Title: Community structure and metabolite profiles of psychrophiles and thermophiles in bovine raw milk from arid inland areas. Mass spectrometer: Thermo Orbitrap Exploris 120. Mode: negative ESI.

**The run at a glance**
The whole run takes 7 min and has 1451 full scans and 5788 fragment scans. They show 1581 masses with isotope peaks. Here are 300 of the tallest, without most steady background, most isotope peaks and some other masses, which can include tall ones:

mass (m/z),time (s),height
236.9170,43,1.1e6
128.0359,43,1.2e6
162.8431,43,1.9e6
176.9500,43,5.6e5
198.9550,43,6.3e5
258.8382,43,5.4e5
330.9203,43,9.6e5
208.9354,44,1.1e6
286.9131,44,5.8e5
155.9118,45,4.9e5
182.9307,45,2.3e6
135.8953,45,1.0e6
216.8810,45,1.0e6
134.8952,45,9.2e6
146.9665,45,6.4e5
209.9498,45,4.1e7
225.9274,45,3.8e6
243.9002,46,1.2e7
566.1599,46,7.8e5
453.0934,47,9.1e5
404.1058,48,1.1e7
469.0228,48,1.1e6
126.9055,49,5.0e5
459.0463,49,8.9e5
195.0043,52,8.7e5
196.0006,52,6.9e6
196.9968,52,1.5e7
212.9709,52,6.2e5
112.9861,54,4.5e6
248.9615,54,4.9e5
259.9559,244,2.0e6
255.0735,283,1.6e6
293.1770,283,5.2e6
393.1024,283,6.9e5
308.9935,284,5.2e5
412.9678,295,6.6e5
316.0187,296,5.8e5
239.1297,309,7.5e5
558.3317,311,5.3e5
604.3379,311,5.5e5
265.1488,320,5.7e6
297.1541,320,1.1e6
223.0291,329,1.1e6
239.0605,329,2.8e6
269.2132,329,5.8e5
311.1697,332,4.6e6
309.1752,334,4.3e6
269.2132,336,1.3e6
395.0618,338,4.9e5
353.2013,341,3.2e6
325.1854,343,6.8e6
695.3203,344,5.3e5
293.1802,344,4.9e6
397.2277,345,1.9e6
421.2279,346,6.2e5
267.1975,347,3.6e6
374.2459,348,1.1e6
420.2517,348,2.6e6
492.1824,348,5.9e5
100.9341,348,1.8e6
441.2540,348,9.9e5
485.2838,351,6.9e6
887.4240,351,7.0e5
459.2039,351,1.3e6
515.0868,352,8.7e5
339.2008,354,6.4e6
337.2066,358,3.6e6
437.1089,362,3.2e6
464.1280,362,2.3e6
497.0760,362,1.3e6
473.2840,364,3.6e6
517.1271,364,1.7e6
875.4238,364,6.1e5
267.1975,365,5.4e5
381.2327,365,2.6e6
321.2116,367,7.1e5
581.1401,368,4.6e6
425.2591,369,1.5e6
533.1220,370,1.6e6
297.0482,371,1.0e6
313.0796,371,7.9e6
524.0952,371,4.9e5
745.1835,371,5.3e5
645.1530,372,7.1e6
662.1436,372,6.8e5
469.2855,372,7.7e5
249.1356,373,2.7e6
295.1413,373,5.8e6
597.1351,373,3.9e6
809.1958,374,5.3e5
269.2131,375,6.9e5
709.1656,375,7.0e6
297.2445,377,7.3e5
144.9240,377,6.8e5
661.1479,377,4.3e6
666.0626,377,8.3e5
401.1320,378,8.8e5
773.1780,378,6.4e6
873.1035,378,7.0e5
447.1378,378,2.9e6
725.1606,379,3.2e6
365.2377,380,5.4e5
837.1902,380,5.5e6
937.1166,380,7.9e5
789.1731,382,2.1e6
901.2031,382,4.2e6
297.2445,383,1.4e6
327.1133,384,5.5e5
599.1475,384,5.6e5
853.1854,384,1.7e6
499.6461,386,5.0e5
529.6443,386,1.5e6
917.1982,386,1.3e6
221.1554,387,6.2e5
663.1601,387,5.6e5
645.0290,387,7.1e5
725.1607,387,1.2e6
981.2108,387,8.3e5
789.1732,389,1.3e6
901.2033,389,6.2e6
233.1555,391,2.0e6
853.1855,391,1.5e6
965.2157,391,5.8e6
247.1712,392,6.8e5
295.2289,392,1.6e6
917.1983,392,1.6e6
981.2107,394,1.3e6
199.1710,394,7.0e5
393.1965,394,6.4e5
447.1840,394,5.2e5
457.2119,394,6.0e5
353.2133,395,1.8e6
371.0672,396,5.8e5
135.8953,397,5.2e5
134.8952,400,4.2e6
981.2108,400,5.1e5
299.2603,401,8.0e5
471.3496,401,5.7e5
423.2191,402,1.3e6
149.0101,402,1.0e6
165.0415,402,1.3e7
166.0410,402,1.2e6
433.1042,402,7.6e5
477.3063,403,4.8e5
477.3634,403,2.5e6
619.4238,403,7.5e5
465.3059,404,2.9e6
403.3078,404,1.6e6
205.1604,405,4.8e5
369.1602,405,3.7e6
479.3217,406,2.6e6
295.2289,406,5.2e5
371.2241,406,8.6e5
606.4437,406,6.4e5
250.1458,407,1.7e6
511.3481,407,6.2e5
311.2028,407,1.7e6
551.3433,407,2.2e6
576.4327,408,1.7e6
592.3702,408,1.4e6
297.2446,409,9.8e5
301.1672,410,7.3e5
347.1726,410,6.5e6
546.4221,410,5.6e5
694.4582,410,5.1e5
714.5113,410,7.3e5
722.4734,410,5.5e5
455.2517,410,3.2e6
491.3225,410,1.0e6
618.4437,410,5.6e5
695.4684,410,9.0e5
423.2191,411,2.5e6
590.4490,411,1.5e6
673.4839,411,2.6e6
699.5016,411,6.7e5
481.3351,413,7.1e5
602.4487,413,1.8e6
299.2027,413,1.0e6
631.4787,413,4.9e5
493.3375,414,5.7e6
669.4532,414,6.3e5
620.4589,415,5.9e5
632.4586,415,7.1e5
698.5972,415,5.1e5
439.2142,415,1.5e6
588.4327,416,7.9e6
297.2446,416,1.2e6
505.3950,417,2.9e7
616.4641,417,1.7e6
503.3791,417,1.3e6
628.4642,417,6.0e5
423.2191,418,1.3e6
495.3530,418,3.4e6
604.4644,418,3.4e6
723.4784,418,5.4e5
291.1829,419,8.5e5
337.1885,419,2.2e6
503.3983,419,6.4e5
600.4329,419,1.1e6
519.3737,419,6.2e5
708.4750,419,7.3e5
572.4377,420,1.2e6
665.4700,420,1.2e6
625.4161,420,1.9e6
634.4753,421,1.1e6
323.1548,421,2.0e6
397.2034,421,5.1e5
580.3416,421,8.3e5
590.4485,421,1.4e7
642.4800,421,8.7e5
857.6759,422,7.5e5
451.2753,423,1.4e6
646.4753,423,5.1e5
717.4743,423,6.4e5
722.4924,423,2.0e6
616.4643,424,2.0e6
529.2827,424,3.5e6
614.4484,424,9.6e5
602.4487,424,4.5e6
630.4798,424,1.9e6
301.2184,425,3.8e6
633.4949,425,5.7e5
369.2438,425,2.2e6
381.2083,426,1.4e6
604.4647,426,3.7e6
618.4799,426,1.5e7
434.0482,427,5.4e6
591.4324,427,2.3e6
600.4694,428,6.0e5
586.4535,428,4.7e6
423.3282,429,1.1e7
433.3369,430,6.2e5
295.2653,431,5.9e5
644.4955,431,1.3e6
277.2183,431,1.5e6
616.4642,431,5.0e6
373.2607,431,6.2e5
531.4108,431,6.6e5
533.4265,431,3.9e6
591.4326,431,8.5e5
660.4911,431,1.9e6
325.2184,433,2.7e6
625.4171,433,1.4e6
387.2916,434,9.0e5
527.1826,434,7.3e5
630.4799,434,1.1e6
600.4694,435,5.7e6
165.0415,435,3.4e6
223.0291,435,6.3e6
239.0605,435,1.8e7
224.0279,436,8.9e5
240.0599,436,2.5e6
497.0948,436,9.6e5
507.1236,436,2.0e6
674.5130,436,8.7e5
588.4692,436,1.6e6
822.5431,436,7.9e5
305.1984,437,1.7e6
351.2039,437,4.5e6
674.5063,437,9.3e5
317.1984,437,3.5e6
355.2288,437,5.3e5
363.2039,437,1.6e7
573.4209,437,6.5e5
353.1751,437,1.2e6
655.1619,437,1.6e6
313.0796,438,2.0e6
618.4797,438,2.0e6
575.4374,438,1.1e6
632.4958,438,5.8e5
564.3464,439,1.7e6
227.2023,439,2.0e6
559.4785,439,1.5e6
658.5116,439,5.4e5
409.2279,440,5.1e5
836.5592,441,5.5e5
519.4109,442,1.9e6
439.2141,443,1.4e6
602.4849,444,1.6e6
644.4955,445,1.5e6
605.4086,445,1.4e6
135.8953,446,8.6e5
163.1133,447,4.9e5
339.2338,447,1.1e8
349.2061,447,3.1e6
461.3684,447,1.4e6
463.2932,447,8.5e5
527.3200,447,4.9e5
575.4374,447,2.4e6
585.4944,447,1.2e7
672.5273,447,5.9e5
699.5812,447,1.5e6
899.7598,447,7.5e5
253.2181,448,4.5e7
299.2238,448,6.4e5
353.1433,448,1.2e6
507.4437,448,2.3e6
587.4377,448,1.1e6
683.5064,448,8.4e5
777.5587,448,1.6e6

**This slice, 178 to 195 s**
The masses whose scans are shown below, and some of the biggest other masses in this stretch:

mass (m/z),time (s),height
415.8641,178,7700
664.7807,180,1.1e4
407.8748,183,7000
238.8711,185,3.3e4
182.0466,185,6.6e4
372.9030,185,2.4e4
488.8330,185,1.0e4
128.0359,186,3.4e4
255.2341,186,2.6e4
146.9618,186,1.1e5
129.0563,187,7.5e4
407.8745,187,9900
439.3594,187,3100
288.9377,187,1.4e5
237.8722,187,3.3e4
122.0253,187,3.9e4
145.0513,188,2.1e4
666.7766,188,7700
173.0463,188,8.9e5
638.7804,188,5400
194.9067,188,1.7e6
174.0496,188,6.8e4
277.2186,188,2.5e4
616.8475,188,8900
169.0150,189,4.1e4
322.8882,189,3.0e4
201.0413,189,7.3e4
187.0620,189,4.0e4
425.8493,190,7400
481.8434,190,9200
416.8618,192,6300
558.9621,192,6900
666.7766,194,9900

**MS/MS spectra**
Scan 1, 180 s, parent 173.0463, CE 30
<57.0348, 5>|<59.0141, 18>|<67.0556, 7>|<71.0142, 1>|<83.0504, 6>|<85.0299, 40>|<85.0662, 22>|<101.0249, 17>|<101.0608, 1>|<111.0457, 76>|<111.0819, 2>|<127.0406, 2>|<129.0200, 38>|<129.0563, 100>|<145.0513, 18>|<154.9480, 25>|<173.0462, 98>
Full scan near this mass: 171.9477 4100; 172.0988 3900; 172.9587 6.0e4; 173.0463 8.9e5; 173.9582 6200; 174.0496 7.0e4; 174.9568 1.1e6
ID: The ion is C7H9O5-.
Fragment ions: 57.0348: C3H5O-; 59.0141: C2H3O2-; 67.0556: C5H7-; 83.0504: C5H7O-; 85.0299: C4H5O2-; 85.0662: C5H9O-; 101.0249: C4H5O3-; 111.0457: C6H7O2-; 129.0200: C5H5O4-; 129.0563: C6H9O3-; 145.0513: C6H9O4-; 173.0462: C7H9O5- (precursor)

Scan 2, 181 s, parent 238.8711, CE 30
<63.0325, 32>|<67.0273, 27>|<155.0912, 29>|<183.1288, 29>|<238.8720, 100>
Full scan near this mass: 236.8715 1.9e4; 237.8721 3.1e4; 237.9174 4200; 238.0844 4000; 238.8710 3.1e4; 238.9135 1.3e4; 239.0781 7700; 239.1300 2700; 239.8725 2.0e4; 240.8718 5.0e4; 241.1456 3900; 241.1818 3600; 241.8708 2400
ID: Reads as inorganic or metal-containing ion. A better scan would help confirm this.

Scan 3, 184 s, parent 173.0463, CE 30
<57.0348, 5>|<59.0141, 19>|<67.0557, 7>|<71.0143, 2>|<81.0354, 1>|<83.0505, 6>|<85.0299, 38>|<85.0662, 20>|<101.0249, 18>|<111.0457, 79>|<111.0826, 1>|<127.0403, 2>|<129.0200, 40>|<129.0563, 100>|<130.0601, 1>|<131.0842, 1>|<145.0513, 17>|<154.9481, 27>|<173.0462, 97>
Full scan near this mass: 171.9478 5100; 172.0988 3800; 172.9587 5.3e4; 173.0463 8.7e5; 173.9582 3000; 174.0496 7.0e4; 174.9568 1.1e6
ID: The ion is C7H9O5-.
Fragment ions: 57.0348: C3H5O-; 59.0141: C2H3O2-; 67.0557: C5H7-; 83.0505: C5H7O-; 85.0299: C4H5O2-; 85.0662: C5H9O-; 101.0249: C4H5O3-; 111.0457: C6H7O2-; 129.0200: C5H5O4-; 129.0563: C6H9O3-; 145.0513: C6H9O4-; 173.0462: C7H9O5- (precursor)

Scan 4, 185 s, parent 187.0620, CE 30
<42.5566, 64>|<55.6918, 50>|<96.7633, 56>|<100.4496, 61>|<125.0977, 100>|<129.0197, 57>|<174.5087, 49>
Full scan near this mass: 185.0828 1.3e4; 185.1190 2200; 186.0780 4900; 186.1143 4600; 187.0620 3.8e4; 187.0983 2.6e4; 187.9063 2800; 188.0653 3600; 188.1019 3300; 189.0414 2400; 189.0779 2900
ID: Ion formula probably C8H11O5-. Much of the strong signal is not assigned to this ion.

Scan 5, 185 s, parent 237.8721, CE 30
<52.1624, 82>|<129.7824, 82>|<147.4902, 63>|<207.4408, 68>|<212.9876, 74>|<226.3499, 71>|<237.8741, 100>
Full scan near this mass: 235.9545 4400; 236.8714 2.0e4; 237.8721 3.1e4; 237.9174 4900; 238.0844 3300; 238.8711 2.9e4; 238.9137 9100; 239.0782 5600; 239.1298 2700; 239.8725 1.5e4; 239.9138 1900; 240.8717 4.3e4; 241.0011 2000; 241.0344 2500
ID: Reads as inorganic or metal-containing ion. A better scan would help confirm this.

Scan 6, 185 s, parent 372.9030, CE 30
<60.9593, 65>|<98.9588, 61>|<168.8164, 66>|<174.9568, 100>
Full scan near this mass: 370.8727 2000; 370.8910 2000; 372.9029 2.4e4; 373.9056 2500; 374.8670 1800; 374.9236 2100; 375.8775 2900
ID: Reads as inorganic or metal-containing ion.

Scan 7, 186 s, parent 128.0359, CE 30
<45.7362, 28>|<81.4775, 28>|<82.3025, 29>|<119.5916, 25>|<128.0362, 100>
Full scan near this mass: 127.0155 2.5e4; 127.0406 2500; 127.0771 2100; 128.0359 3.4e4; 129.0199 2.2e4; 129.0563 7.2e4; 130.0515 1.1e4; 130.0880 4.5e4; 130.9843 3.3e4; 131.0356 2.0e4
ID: The ion is C5H6NO3-. A better scan would help confirm this. Much of the strong signal is not assigned to this ion.

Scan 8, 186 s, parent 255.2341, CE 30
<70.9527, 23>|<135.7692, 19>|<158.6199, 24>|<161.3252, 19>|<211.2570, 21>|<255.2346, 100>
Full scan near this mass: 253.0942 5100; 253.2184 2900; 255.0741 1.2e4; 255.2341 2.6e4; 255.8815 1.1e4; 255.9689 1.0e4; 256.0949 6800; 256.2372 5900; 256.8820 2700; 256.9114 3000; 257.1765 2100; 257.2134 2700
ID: The ion is C16H31O2-. A better scan would help confirm this. Much of the strong signal is not assigned to this ion. The spectrum may be mixed.

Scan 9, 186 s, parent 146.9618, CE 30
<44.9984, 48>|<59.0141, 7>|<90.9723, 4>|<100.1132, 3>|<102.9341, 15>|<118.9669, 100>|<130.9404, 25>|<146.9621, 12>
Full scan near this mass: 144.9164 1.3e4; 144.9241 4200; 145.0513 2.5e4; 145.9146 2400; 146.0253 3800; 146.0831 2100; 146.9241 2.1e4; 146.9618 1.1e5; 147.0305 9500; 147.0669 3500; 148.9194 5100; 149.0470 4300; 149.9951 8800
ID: Precursor loses CO to 118.9669.

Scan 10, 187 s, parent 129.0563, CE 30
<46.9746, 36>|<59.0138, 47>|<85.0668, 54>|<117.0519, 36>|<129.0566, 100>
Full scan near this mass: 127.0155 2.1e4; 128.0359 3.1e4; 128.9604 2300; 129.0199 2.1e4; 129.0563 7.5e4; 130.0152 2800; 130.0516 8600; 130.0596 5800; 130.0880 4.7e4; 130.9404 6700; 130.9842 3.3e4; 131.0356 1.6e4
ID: The ion is C6H9O3-.
Fragment ions: 59.0138: C2H3O2-; 85.0668: C5H9O-; 129.0566: C6H9O3- (precursor)

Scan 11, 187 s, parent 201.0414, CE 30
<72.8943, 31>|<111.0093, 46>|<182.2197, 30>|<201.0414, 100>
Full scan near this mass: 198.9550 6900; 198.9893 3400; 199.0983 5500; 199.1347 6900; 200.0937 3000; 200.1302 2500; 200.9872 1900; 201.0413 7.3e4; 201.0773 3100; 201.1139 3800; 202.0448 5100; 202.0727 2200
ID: Ion formula probably C8H9O6-.

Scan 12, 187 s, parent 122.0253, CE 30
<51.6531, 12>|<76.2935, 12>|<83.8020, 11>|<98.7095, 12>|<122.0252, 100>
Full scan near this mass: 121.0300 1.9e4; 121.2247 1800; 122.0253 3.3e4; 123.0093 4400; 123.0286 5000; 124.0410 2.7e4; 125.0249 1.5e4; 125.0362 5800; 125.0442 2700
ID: The ion is C6H4NO2-. A better scan would help confirm this.

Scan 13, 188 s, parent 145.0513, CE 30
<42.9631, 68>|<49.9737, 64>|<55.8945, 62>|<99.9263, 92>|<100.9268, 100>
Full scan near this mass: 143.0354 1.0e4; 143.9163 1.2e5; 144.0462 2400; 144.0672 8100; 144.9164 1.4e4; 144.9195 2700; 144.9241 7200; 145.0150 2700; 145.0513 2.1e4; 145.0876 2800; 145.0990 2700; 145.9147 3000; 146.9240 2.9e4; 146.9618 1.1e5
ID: Ion formula probably C6H9O4-. Much of the strong signal is not assigned to this ion. The spectrum may be mixed.

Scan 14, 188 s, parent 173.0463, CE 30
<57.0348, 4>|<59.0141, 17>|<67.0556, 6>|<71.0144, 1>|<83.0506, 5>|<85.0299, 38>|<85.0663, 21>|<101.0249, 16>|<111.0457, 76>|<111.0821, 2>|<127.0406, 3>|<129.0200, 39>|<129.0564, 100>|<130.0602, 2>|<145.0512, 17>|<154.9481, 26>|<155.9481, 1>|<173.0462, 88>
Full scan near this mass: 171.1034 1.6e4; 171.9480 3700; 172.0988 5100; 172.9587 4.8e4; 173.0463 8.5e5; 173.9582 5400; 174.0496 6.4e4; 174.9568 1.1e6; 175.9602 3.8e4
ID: The ion is C7H9O5-.
Fragment ions: 59.0141: C2H3O2-; 67.0556: C5H7-; 83.0506: C5H7O-; 85.0299: C4H5O2-; 85.0663: C5H9O-; 101.0249: C4H5O3-; 111.0457: C6H7O2-; 129.0200: C5H5O4-; 129.0564: C6H9O3-; 145.0512: C6H9O4-; 173.0462: C7H9O5- (precursor)

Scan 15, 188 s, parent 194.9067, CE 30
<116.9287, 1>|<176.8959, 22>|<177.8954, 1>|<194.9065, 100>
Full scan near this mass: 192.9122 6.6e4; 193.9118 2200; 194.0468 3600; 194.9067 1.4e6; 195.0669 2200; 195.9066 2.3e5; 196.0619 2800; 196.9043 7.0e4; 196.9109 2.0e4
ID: Reads as inorganic or metal-containing ion.

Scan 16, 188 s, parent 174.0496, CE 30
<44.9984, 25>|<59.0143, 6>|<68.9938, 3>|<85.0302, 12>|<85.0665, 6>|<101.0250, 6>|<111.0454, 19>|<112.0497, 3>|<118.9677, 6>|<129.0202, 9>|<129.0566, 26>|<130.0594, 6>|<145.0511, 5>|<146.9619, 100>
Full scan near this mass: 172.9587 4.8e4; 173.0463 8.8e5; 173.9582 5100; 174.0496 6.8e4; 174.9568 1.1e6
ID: The ion is C7H9O5-. The selected precursor is its M+1 isotope peak.

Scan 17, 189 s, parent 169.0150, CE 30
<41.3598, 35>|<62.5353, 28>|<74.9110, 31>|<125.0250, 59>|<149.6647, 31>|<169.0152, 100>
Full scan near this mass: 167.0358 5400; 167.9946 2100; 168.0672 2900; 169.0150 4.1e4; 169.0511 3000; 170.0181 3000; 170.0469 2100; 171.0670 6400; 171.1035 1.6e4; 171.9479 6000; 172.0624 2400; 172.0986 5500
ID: The ion is C7H5O5-.

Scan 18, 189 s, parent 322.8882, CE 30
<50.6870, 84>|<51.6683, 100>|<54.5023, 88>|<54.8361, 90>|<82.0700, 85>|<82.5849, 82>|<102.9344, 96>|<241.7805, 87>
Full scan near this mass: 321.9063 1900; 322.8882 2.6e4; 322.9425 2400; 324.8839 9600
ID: Reads as inorganic or metal-containing ion. A better scan would help confirm this.

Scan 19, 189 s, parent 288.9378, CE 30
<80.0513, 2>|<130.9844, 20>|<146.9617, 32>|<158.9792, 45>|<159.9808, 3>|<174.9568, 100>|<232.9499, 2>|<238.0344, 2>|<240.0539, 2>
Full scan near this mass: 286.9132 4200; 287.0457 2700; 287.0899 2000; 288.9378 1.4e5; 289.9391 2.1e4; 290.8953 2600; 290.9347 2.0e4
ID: Reads as inorganic or metal-containing ion.

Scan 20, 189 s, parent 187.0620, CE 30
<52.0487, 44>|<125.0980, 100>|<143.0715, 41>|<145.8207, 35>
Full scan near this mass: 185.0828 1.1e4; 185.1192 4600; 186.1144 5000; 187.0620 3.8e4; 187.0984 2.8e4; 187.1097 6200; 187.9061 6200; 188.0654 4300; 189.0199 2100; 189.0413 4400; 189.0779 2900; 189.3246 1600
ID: The ion is C8H11O5-. A better scan would help confirm this. Much of the strong signal is not assigned to this ion.

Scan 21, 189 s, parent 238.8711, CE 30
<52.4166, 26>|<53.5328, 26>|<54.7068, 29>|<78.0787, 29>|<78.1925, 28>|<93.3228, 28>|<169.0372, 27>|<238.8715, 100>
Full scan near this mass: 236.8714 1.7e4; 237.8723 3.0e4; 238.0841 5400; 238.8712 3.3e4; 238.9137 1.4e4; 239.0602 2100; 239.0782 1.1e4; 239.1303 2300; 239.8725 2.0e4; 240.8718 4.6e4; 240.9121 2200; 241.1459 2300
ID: Reads as inorganic or metal-containing ion. A better scan would help confirm this. The spectrum may be mixed.

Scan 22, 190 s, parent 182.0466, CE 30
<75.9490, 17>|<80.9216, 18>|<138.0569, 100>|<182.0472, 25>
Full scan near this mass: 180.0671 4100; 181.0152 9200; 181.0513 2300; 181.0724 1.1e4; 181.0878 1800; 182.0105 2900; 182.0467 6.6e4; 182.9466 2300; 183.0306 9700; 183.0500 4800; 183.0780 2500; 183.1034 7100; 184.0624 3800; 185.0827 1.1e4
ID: Ion C8H8NO4-, likely [M-H]- of C8H9NO4; structure open.
Fragment ions: 138.0569: C7H8NO2-; 182.0472: C8H8NO4- (precursor)

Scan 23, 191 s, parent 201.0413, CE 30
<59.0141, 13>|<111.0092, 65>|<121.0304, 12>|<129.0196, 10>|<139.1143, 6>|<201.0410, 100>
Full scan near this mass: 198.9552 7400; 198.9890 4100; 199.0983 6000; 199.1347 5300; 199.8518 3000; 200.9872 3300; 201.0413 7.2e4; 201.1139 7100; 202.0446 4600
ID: The ion is C8H9O6-.
Fragment ions: 59.0141: C2H3O2-; 111.0092: C5H3O3-; 121.0304: C7H5O2-; 129.0196: C5H5O4-; 201.0410: C8H9O6- (precursor)
Structure candidates for C8H10O6 [M-H]-, most likely first: 3-ethoxycarbonylpent-2-enedioic acid, CCOC(=O)C(=CC(=O)O)CC(=O)O: 17%; other: 83%

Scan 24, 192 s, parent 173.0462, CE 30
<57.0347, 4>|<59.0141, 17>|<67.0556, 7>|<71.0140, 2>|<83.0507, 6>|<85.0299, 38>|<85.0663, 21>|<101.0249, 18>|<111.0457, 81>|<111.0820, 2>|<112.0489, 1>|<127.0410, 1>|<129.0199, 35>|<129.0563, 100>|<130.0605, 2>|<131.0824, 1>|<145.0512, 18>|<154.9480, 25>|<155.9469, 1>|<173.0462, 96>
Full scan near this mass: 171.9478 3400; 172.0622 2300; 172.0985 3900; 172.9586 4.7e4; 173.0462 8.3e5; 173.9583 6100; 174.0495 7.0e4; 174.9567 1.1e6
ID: The ion is C7H9O5-.
Fragment ions: 57.0347: C3H5O-; 59.0141: C2H3O2-; 67.0556: C5H7-; 83.0507: C5H7O-; 85.0299: C4H5O2-; 85.0663: C5H9O-; 101.0249: C4H5O3-; 111.0457: C6H7O2-; 129.0199: C5H5O4-; 129.0563: C6H9O3-; 145.0512: C6H9O4-; 173.0462: C7H9O5- (precursor)

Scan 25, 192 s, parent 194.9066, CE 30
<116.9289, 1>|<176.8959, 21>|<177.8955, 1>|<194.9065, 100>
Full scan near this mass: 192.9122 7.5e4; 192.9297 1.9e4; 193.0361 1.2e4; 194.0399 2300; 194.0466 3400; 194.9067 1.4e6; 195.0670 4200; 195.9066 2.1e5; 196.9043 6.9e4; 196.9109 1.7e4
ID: Reads as inorganic or metal-containing ion.

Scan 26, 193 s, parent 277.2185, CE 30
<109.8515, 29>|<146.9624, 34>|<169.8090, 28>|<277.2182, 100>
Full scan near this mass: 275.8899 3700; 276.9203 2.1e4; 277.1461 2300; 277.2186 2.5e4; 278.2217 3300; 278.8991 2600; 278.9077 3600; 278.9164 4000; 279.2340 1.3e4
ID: Ion formula probably C18H29O2-.

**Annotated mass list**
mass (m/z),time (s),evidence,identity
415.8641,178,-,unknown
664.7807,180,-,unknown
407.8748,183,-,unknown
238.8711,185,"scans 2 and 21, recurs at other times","probably an inorganic or metal-containing ion (perhaps background, or a peak's tail)"
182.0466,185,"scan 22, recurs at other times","probably C8H9NO4 [M-H]- (perhaps background, or a peak's tail)"
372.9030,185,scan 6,probably an inorganic or metal-containing ion
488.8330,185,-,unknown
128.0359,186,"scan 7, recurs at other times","probably C5H6NO3- (the spectrum may be mixed) (perhaps background, or a peak's tail)"
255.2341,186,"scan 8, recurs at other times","probably C16H31O2- (the spectrum may be mixed) (perhaps background, or a peak's tail)"
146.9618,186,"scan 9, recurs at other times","unknown (perhaps background, or a peak's tail)"
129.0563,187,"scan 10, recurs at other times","C6H9O3- (perhaps background, or a peak's tail)"
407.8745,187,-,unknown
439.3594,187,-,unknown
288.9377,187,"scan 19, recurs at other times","probably an inorganic or metal-containing ion (perhaps background, or a peak's tail)"
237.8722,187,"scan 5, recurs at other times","probably an inorganic or metal-containing ion (perhaps background, or a peak's tail)"
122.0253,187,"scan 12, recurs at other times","probably C6H4NO2- (perhaps background, or a peak's tail)"
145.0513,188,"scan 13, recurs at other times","tentatively C6H9O4- (the spectrum may be mixed) (perhaps background, or a peak's tail)"
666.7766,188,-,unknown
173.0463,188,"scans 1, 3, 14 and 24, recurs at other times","C7H9O5- (perhaps background, or a peak's tail)"
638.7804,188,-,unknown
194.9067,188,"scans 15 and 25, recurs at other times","probably an inorganic or metal-containing ion (perhaps background, or a peak's tail)"
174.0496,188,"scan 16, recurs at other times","perhaps an isotope peak of C7H9O5- (perhaps background, or a peak's tail)"
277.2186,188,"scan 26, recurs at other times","tentatively C18H29O2- (perhaps background, or a peak's tail)"
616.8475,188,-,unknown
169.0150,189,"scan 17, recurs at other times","probably C7H5O5- (perhaps background, or a peak's tail)"
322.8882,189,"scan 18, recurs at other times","probably an inorganic or metal-containing ion (perhaps background, or a peak's tail)"
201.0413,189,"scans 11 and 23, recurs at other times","tentatively C8H9O6- (perhaps background, or a peak's tail)"
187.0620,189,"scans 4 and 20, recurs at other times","tentatively C8H11O5- (the spectrum may be mixed) (perhaps background, or a peak's tail)"
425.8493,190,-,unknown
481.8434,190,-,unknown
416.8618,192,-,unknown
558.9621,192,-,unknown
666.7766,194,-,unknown